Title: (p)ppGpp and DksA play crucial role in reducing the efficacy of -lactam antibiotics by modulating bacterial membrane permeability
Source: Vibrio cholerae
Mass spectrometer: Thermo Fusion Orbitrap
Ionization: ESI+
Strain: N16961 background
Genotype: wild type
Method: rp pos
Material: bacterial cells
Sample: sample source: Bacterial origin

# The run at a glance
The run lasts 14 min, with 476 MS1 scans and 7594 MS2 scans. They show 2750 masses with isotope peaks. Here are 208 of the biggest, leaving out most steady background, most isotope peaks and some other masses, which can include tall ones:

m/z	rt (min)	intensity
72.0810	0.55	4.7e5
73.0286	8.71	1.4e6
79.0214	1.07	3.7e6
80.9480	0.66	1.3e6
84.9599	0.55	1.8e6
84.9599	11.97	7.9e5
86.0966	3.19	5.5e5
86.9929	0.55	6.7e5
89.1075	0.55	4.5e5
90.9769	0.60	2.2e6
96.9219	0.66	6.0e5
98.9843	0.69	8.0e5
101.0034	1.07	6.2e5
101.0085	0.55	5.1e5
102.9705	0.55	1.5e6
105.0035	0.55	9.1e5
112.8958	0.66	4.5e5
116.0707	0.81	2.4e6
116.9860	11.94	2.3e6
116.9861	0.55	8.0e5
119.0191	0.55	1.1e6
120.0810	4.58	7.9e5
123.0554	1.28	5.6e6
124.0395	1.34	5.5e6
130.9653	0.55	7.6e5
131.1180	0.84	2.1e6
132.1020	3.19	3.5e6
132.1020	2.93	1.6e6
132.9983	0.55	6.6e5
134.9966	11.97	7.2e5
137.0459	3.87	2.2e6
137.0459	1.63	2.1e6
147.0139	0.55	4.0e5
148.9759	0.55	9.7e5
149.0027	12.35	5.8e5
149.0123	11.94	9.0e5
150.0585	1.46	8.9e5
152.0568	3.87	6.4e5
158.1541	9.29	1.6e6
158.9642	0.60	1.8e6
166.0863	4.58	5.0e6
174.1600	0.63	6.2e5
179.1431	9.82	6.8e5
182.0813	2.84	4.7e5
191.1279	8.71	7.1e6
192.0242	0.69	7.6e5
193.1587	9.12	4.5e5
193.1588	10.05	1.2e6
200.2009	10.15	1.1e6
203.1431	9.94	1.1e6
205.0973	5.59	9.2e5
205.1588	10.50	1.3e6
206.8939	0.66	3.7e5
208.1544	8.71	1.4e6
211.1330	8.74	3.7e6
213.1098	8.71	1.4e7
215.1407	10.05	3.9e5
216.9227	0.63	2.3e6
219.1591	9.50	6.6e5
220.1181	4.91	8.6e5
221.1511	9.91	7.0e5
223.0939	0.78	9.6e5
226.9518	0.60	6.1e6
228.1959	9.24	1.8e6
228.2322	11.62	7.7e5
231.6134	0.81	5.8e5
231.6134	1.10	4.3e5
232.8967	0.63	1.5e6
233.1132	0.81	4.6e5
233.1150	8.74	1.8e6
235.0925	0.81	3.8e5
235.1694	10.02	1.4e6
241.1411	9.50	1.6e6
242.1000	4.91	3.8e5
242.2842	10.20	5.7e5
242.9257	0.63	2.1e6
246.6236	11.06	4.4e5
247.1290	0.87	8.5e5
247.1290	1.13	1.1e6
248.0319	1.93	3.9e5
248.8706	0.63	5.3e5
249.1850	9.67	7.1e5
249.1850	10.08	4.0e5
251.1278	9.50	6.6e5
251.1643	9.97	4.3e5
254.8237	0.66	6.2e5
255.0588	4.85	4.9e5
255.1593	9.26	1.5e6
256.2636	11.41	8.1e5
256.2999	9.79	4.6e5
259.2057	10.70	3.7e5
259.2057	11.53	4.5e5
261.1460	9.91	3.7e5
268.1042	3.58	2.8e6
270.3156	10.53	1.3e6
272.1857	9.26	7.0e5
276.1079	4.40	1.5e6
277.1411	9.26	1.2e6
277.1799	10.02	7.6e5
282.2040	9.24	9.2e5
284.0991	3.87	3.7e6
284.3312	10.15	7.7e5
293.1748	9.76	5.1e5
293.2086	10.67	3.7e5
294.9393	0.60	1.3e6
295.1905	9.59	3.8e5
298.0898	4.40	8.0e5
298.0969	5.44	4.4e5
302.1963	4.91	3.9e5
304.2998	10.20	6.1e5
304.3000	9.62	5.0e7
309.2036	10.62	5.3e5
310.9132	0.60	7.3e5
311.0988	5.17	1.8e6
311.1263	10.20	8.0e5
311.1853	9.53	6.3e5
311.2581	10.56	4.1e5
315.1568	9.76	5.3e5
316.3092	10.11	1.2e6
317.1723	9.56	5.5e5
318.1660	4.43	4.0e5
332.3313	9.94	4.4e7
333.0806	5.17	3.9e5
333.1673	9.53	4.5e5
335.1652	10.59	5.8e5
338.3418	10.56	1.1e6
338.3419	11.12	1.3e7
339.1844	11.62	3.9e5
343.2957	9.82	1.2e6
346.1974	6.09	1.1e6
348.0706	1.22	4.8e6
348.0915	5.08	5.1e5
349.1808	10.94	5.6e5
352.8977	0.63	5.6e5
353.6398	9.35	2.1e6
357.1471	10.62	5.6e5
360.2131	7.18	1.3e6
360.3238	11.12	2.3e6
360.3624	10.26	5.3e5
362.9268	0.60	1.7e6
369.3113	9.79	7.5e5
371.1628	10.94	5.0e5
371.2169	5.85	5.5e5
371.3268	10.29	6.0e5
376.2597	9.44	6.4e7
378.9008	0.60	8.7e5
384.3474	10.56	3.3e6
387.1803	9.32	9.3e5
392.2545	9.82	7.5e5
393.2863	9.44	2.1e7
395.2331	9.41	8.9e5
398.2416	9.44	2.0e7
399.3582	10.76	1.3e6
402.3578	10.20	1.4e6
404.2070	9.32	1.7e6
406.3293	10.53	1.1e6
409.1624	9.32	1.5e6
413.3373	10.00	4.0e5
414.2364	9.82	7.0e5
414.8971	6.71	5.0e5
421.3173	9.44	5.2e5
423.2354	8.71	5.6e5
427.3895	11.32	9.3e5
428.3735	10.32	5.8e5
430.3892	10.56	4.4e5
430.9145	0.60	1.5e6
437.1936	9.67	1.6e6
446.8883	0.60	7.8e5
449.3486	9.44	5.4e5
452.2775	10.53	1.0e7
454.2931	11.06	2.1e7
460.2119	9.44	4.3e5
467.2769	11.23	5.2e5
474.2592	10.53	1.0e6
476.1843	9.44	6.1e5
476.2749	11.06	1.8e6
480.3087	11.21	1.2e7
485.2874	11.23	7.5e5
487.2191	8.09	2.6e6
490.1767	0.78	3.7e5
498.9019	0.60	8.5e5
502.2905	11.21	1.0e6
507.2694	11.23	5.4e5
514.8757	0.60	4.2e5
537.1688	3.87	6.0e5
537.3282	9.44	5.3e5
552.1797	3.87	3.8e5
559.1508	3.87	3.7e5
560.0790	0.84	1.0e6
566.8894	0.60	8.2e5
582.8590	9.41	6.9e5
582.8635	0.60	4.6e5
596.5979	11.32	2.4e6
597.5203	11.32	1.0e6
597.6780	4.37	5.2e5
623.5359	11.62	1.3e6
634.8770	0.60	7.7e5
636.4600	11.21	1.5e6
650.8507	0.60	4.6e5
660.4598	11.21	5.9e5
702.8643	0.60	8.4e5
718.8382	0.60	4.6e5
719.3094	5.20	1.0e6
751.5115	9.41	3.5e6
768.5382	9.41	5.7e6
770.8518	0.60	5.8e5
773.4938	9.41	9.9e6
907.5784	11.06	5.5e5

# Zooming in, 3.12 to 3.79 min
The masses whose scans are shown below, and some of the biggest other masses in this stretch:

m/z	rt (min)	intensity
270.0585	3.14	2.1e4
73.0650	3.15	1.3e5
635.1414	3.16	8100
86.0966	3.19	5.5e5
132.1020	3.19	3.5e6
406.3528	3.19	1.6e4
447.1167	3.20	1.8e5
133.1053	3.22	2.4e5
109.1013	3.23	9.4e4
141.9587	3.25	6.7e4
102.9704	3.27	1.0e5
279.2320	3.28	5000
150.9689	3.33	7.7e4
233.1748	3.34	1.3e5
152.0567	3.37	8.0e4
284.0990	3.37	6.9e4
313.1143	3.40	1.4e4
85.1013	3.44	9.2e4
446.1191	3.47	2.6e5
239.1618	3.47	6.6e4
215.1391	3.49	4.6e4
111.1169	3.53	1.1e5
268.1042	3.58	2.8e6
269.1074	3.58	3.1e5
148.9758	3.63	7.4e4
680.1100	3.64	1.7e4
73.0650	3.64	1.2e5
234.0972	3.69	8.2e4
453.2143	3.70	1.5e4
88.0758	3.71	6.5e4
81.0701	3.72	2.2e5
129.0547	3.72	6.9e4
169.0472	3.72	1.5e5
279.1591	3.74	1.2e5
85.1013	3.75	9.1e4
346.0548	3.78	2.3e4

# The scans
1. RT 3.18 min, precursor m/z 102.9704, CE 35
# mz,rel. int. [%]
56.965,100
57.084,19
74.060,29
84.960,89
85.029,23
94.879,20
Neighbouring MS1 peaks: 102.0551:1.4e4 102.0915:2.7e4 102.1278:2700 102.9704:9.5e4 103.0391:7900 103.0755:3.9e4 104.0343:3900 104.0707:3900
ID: Reads as inorganic or metal-containing ion. This scan alone may not settle the call. Confidence 0.78.

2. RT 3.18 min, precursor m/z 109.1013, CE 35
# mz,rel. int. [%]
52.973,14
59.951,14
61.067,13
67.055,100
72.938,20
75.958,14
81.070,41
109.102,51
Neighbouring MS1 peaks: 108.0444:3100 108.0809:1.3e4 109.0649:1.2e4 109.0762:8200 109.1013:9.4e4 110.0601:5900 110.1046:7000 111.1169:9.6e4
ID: The ion is C8H13+. This scan alone may not settle the call. Confidence 0.96.
Peak assignments:
  109.102: C8H13+ (precursor)
  81.070: C6H9+ (loss of C2H4)
  67.055: C5H7+ (loss of C3H6)

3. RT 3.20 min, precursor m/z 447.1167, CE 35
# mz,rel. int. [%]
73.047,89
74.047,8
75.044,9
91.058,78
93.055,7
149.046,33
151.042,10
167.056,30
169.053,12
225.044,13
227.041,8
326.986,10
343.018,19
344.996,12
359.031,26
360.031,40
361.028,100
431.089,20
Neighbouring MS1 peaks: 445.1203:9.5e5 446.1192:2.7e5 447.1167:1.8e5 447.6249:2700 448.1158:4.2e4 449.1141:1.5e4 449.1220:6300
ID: By mass alone: 149.046 C5H9O5+, 93.055 C3H9O3+, 75.044 C3H7O2+.

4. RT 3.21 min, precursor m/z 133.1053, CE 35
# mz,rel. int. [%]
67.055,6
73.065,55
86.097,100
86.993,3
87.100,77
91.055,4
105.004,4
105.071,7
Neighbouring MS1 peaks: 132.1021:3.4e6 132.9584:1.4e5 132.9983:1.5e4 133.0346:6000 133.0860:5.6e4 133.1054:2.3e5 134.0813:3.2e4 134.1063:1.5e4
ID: C6H14NO2+; most likely C6H13NO2 as [M+H]+. No structure assigned. Confidence 0.92. Likely class: Carboxylic acids and derivatives. The selected precursor is its M+1 isotope peak. The spectrum may be mixed.

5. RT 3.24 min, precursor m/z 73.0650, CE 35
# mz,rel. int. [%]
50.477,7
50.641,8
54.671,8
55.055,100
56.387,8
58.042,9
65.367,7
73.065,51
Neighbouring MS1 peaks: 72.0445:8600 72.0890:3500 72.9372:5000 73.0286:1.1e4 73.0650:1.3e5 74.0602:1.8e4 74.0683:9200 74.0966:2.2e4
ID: C4H9O+; most likely C4H8O as [M+H]+. No structure assigned. Confidence 0.96.
Peak assignments:
  73.065: C4H9O+ (precursor)
  55.055: C4H7+ (loss of H2O)
Possible structures for C4H8O [M+H]+ (probability):
  Butanone, CCC(C)=O, p=16%
  2-methylpropanal, CC(C)C=O, p=13%
  Tetrahydrofuran, C1CCOC1, p=7%
  3-Buten-1-ol, C=CCCO, p=6%
  Cyclobutanol, OC1CCC1, p=3%
  not listed, p=55%

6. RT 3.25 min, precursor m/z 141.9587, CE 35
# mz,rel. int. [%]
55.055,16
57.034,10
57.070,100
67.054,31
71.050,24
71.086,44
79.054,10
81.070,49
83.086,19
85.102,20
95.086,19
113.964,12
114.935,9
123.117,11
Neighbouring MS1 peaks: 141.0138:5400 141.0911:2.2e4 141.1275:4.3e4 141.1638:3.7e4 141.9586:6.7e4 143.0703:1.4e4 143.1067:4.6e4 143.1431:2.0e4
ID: Losses from the precursor: CO to 113.964.

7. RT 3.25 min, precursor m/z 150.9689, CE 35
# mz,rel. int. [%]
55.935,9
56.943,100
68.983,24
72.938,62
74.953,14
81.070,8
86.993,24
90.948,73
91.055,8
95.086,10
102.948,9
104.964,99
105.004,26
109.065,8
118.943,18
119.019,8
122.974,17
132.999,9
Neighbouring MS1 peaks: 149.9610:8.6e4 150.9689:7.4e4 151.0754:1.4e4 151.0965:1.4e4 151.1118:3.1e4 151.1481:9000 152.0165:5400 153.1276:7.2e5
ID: Probably not a sample metabolite as such: iron adduct ion, FeC2H7O4+. Confidence 0.97. The spectrum may be mixed.

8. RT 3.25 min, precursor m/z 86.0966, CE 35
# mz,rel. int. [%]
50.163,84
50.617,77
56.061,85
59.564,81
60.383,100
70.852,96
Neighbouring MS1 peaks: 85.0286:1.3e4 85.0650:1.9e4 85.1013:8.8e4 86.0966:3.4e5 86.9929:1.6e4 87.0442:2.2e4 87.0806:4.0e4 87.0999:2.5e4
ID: Ion formula probably C5H12N+. May be an in-source fragment. Some main peaks are unassigned, so the spectrum may be mixed.

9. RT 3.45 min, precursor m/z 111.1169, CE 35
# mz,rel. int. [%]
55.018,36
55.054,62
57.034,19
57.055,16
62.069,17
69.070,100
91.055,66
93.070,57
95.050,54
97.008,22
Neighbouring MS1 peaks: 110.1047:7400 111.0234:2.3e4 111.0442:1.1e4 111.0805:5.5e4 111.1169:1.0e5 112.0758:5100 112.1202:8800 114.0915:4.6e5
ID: The ion is C8H15+. Some main peaks are unassigned, so the spectrum may be mixed.

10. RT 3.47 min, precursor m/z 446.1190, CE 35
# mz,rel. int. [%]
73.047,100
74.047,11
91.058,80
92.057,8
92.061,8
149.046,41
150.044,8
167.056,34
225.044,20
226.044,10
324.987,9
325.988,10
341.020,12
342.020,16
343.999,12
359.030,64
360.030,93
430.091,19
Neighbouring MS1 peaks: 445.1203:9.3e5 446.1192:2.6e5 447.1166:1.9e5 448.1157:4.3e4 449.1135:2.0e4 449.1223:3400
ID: Reads as siloxane background ion. Confidence 0.95.

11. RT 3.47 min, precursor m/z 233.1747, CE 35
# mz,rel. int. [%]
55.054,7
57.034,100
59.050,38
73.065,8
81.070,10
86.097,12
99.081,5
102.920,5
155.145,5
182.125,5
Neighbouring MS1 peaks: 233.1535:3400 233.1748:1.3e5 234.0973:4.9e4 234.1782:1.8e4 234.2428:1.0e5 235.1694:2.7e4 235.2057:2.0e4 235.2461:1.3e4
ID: By mass alone: 99.081 C6H11O+, 86.097 C5H12N+, 73.065 C4H9O+, 59.050 C3H7O+, 57.034 C3H5O+, 55.054 C4H7+.

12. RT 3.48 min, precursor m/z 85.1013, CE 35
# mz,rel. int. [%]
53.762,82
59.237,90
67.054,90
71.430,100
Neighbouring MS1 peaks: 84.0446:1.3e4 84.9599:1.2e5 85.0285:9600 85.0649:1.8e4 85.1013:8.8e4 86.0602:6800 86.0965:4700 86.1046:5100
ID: Ion formula probably C6H13+. This scan alone may not settle the call. Some main peaks are unassigned, so the spectrum may be mixed. The spectrum may be mixed.

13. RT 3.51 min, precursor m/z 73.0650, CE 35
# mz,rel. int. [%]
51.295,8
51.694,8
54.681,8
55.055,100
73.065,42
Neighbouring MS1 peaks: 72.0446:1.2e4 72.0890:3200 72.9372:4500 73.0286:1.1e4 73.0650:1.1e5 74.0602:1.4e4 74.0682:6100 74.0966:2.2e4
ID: The ion is C4H9O+. This scan alone may not settle the call. Confidence 0.97.
Peak assignments:
  73.065: C4H9O+ (precursor)
  55.055: C4H7+ (loss of H2O)
Possible structures for C4H8O [M+H]+ (probability):
  2-methylpropanal, CC(C)C=O, p=13%
  Butanone, CCC(C)=O, p=7%
  Butanal, CCCC=O, p=3%
  not listed, p=77%

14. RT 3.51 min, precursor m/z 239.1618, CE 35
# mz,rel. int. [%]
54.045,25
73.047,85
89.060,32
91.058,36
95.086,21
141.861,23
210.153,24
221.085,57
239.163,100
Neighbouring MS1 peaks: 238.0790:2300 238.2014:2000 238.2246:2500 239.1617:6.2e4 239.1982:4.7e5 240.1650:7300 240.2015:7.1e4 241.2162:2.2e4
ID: Reads as siloxane background ion. Confidence 0.95. The spectrum may be mixed.

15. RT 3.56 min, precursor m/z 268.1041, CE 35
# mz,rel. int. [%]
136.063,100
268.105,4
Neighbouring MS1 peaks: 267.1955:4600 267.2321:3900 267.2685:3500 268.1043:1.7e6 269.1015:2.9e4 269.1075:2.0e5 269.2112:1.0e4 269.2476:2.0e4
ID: C10H14N5O4+; most likely C10H13N5O4 as [M+H]+. No structure assigned. This scan alone may not settle the call. Confidence 0.71.
Peak assignments:
  268.105: C10H14N5O4+ (precursor)
  136.063: C5H6N5+
Possible structures for C10H13N5O4 [M+H]+ (probability):
  Adenosine, Nc1ncnc2c1ncn2C1OC(CO)C(O)C1O, p=31%
  2-(hydroxymethyl)-5-(2-imino-1H-purin-9-yl)oxolane-3,4-diol, N=c1nc2c(c[nH]1)ncn2C1OC(CO)C(O)C1O, p=4%
  not listed, p=65%

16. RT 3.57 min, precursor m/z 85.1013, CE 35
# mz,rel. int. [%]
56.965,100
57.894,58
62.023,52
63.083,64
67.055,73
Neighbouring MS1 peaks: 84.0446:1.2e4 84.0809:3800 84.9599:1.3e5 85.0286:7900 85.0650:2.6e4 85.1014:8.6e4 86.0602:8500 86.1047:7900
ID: Ion formula probably C6H13+. Some main peaks are unassigned, so the spectrum may be mixed. The spectrum may be mixed.

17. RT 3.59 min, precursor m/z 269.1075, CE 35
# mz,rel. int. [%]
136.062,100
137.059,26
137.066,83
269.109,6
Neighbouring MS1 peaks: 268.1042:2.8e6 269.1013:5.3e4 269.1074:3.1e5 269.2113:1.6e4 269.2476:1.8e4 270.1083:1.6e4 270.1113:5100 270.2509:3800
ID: C10H14N5O4+; most likely C10H13N5O4 as [M+H]+. No structure assigned. The selected precursor is its M+1 isotope peak. Confidence 0.71.

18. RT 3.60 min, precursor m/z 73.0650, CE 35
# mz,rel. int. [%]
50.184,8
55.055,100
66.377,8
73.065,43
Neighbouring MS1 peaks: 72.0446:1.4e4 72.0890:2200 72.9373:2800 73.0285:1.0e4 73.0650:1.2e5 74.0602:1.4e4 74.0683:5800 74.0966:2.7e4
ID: The ion is C4H9O+. This scan alone may not settle the call. Confidence 0.97.
Peak assignments:
  73.065: C4H9O+ (precursor)
  55.055: C4H7+ (loss of H2O)
Possible structures for C4H8O [M+H]+ (probability):
  2-methylpropanal, CC(C)C=O, p=13%
  Butanone, CCC(C)=O, p=7%
  Butanal, CCCC=O, p=4%
  not listed, p=76%

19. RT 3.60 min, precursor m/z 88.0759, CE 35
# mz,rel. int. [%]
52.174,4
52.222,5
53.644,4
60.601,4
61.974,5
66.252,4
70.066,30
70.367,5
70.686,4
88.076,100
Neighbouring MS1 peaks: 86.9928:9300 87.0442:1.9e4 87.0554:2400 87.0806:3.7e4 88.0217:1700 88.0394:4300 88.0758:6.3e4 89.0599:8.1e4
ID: The ion is C4H10NO+. This scan alone may not settle the call.

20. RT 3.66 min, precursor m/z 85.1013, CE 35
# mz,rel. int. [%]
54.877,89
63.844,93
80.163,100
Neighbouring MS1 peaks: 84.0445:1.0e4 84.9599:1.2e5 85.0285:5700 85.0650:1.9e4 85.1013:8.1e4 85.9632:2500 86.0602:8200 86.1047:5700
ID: Ion formula probably C6H13+. This scan alone may not settle the call. Some main peaks are unassigned, so the spectrum may be mixed. The spectrum may be mixed.

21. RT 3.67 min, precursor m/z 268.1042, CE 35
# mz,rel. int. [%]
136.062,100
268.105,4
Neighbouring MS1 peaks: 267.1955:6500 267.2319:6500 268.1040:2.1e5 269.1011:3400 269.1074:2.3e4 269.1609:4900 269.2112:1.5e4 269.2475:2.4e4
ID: C10H14N5O4+; most likely C10H13N5O4 as [M+H]+. No structure assigned. This scan alone may not settle the call. Confidence 0.71.
Peak assignments:
  268.105: C10H14N5O4+ (precursor)
  136.062: C5H6N5+
Possible structures for C10H13N5O4 [M+H]+ (probability):
  Adenosine, Nc1ncnc2c1ncn2C1OC(CO)C(O)C1O, p=31%
  2-(hydroxymethyl)-5-(2-imino-1H-purin-9-yl)oxolane-3,4-diol, N=c1nc2c(c[nH]1)ncn2C1OC(CO)C(O)C1O, p=4%
  not listed, p=65%

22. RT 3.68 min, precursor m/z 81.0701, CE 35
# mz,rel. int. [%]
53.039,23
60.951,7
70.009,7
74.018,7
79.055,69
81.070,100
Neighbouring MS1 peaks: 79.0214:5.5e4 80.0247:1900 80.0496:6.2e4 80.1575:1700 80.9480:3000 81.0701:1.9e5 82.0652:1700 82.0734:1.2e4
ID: The ion is C6H9+.

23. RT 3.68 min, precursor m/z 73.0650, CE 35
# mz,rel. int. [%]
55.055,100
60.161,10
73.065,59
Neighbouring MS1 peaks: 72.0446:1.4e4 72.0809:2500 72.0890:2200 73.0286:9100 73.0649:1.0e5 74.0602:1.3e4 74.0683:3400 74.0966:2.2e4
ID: The ion is C4H9O+. This scan alone may not settle the call. Confidence 0.98.
Peak assignments:
  73.065: C4H9O+ (precursor)
  55.055: C4H7+ (loss of H2O)
Possible structures for C4H8O [M+H]+ (probability):
  2-methylpropanal, CC(C)C=O, p=13%
  Butanone, CCC(C)=O, p=7%
  Butanal, CCCC=O, p=3%
  not listed, p=77%

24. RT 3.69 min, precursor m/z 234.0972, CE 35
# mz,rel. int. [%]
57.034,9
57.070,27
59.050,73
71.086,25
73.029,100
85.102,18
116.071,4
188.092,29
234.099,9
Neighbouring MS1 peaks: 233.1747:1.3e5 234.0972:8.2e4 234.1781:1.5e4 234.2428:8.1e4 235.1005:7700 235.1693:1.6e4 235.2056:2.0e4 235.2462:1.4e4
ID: Ion formula probably C9H16NO6+. Confidence 0.88. The spectrum may be mixed.
Peak assignments:
  234.099: C9H16NO6+ (precursor)
  188.092: C8H14NO4+ (loss of CH2O2)
  85.102: C6H13+
  73.029: C3H5O2+
  71.086: C5H11+
  59.050: C3H7O+
  57.070: C4H9+
  57.034: C3H5O+

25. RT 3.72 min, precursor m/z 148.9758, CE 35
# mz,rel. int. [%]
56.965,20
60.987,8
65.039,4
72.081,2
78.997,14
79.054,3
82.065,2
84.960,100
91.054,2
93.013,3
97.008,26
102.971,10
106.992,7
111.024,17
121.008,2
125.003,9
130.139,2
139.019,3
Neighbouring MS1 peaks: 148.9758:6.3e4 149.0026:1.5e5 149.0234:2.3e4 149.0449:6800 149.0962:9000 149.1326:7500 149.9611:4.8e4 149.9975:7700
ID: Losses from the precursor: CH2O2 + H2O to 84.960. The spectrum may be mixed.

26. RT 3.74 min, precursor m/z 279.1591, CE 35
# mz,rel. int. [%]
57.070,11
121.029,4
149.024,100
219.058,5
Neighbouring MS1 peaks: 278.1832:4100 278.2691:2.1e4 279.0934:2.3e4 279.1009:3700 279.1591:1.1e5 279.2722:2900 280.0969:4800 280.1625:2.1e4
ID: [M+H]+ of C16H22O4; probably Dibutyl phthalate, CCCCOC(=O)c1ccccc1C(=O)OCCCC or a near isomer. Confidence 0.82. Likely class: Benzene and substituted derivatives.
Peak assignments:
  149.024: C8H5O3+
  57.070: C4H9+

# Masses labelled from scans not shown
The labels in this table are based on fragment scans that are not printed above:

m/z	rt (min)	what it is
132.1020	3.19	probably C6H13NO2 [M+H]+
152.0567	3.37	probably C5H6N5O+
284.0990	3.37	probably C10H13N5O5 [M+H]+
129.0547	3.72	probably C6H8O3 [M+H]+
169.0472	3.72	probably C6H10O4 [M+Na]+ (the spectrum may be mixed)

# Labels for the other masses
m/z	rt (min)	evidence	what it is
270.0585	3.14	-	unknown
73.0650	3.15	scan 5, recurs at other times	probably C4H8O [M+H]+ (perhaps background, or a peak's tail)
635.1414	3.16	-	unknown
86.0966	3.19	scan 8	tentatively C5H12N+ (the spectrum may be mixed)
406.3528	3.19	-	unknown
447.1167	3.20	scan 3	unknown
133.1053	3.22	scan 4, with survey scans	probably an isotope peak of 132.1020
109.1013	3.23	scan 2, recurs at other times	probably C8H13+ (perhaps background, or a peak's tail)
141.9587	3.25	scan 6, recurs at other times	unknown (perhaps background, or a peak's tail)
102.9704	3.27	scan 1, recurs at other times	probably an inorganic or metal-containing ion (perhaps background, or a peak's tail)
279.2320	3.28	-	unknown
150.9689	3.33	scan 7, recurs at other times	probably an iron adduct ion (perhaps background, or a peak's tail)
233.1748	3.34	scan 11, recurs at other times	unknown (perhaps background, or a peak's tail)
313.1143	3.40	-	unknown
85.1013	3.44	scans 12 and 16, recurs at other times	tentatively C6H13+ (the spectrum may be mixed) (perhaps background, or a peak's tail)
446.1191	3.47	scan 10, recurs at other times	probably a siloxane background ion (perhaps background, or a peak's tail)
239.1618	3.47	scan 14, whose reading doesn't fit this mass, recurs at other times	unknown (perhaps background, or a peak's tail)
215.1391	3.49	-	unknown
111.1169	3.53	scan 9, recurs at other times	probably C8H15+ (the spectrum may be mixed) (perhaps background, or a peak's tail)
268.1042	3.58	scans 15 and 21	probably C10H13N5O4 [M+H]+
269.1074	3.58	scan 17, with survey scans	probably an isotope peak of 268.1042
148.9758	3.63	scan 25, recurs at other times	unknown (perhaps background, or a peak's tail)
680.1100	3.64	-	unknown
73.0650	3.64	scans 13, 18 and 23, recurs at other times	probably C4H9O+ (perhaps background, or a peak's tail)
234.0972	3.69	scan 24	tentatively C9H16NO6+ (the spectrum may be mixed)
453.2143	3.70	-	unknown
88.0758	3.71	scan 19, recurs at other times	probably C4H10NO+ (perhaps background, or a peak's tail)
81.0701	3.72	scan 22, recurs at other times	probably C6H9+ (perhaps background, or a peak's tail)
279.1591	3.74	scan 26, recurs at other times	likely Dibutyl phthalate or an isomer, C16H22O4 [M+H]+, usually a lab contaminant (perhaps background, or a peak's tail)
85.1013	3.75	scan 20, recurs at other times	tentatively C6H13+ (the spectrum may be mixed) (perhaps background, or a peak's tail)
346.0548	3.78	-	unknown